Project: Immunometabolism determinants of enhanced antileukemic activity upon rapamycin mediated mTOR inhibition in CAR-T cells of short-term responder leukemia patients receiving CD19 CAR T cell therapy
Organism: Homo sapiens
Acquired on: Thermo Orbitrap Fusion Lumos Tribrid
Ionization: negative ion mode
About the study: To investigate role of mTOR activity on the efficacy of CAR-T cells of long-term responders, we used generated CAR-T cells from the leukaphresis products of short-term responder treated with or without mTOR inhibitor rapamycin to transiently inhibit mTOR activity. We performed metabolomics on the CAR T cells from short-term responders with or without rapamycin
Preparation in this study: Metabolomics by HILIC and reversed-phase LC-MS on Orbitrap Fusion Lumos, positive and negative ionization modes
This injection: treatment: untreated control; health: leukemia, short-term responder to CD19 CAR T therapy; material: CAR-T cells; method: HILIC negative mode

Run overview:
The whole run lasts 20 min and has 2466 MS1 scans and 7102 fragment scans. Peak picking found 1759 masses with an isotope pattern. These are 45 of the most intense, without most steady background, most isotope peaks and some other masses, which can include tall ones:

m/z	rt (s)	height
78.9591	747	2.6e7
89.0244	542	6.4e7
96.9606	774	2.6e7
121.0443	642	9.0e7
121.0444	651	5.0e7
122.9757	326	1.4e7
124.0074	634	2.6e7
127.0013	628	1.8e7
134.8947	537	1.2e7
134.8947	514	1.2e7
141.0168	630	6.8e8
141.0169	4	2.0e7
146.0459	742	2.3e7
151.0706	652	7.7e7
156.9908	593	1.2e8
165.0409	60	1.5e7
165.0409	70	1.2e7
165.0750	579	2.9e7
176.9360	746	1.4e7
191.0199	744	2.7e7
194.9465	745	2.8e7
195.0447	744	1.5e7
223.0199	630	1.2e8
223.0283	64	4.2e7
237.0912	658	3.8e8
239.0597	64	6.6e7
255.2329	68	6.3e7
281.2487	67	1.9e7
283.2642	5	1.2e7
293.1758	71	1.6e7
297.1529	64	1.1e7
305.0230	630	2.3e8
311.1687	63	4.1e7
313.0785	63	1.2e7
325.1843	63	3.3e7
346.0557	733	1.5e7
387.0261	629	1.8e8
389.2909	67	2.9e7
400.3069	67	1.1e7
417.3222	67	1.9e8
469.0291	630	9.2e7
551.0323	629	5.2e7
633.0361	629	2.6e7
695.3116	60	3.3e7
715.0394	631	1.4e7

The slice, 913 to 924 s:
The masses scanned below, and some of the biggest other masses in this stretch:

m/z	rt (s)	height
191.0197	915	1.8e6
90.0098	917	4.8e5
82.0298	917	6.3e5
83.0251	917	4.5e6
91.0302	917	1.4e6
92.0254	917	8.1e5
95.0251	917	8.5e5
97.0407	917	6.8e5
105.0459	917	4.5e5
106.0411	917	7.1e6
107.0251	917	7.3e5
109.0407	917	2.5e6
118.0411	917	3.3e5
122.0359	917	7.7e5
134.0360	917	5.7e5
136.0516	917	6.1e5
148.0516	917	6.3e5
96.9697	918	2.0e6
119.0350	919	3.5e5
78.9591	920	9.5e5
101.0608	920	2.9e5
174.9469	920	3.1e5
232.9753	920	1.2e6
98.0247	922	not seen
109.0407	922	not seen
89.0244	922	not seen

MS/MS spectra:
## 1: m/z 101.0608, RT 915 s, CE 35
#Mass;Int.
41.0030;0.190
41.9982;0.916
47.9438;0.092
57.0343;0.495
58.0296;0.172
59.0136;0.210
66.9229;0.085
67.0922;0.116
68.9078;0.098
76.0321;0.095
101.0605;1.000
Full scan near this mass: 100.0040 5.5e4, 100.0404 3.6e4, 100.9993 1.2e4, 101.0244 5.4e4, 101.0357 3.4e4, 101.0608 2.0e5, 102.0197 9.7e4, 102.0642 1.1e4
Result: Likely formula C5H10O2 ([M-H]-, ion C5H9O2-).

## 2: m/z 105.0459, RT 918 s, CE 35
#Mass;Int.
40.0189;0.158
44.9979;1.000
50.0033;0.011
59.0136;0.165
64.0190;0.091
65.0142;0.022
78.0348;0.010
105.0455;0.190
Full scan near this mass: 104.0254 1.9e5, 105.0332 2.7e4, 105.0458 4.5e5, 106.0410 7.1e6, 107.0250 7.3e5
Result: Ion formula C6H5N2-; adduct and structure open. Another ion of the same compound would help confirm this. Some main peaks are unassigned, so the spectrum may be mixed.

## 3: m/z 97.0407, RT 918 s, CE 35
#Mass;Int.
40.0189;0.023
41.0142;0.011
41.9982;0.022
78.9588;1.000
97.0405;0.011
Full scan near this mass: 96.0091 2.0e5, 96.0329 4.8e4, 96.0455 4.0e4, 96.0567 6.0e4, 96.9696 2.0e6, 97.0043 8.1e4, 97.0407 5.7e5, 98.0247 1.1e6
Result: Ion formula probably C4H5N2O-. Some main peaks are unassigned, so the spectrum may be mixed. The spectrum may be mixed.

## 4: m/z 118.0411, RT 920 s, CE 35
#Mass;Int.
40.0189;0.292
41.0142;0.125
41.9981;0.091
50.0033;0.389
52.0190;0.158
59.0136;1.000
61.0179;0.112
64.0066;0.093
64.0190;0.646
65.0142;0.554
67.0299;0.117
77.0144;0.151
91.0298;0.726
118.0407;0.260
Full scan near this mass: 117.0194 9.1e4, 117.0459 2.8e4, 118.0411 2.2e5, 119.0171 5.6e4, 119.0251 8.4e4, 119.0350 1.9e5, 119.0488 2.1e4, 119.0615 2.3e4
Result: Likely formula C6H5N3 ([M-H]-, ion C6H4N3-). Confidence 0.99.
Peak assignments: 118.0407: C6H4N3- (precursor); 91.0298: C5H3N2- (loss of HCN); 77.0144: C4HN2- (loss of C2H3N); 65.0142: C3HN2- (loss of C3H3N); 64.0190: C4H2N- (loss of C2H2N2); 52.0190: C3H2N- (loss of C3H2N2); 50.0033: C3N- (loss of C3H4N2); 40.0189: C2H2N- (loss of C4H2N2)
Structure candidates for C6H5N3 [M-H]-, most likely first: 1H-imidazo[4,5-b]pyridine, c1cnc2nc[nH]c2c1 0.07; 5H-pyrrolo[2,3-b]pyrazine, c1cnc2[nH]ccc2n1 0.05; 6H-pyrrolo[3,4-b]pyrazine, c1cnc2c[nH]cc2n1 0.04; 3-(1H-imidazol-5-yl)prop-2-enenitrile, N#CC=Cc1cnc[nH]1 0.04; 5H-pyrrolo[3,2-d]pyrimidine, c1ncc2[nH]ccc2n1 0.03; something else 0.77

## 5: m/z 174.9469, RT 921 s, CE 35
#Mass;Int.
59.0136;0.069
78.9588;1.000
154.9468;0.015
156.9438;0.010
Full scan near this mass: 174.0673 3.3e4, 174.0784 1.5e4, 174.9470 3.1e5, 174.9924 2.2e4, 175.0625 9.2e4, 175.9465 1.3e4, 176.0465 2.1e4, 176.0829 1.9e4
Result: Reads as inorganic or metal-containing ion. Confidence 0.80.

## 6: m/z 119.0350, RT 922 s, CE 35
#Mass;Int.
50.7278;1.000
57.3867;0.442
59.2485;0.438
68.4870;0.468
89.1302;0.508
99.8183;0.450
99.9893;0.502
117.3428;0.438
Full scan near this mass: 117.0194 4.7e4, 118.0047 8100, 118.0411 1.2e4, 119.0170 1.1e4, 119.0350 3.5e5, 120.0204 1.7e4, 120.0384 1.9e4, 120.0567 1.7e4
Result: Ion formula probably C4H7O4-. Another ion of the same compound would help confirm this. Some main peaks are unassigned, so the spectrum may be mixed.

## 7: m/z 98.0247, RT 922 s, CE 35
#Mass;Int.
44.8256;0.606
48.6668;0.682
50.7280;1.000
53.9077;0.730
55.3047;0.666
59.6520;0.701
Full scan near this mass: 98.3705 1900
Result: Ion formula C4H4NO2-; adduct and structure open. This scan alone may not settle the call. Some main peaks are unassigned, so the spectrum may be mixed.

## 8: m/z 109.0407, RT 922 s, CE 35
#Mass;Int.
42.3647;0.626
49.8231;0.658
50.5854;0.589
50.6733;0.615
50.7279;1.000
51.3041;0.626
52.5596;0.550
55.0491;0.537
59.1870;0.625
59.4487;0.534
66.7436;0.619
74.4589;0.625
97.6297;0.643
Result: Ion formula C5H5N2O-; adduct and structure open. Another ion of the same compound would help confirm this. Some main peaks are unassigned, so the spectrum may be mixed.

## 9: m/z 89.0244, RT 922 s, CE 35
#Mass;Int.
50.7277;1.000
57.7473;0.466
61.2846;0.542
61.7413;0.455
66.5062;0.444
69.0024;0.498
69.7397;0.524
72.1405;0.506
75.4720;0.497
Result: Ion formula C3H5O3-; adduct and structure open. This scan alone may not settle the call. Some main peaks are unassigned, so the spectrum may be mixed.

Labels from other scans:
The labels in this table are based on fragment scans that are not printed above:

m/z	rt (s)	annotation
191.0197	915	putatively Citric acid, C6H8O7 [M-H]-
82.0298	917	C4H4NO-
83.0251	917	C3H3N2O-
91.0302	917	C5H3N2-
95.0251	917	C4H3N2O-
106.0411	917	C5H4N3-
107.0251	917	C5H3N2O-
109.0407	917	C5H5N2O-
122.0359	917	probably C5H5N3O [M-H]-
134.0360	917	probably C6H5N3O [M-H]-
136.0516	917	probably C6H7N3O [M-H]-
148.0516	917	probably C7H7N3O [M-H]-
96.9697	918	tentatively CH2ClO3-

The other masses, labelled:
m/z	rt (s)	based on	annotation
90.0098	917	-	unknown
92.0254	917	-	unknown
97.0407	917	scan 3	tentatively C4H5N2O- (the spectrum may be mixed)
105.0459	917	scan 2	probably C6H5N2- (the spectrum may be mixed)
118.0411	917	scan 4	probably C6H5N3 [M-H]-
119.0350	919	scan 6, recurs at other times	tentatively C4H7O4- (the spectrum may be mixed) (perhaps background, or a peak's tail)
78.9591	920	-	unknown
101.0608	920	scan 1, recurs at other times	probably C5H10O2 [M-H]- (perhaps background, or a peak's tail)
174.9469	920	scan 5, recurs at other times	probably an inorganic or metal-containing ion (perhaps background, or a peak's tail)
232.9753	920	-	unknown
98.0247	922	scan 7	probably C4H4NO2- (the spectrum may be mixed) (not in the survey scan, so doubtful)
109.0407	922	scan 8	probably C5H5N2O- (the spectrum may be mixed) (not in the survey scan, so doubtful)
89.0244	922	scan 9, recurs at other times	probably C3H5O3- (the spectrum may be mixed) (not in the survey scan, so doubtful) (perhaps background, or a peak's tail)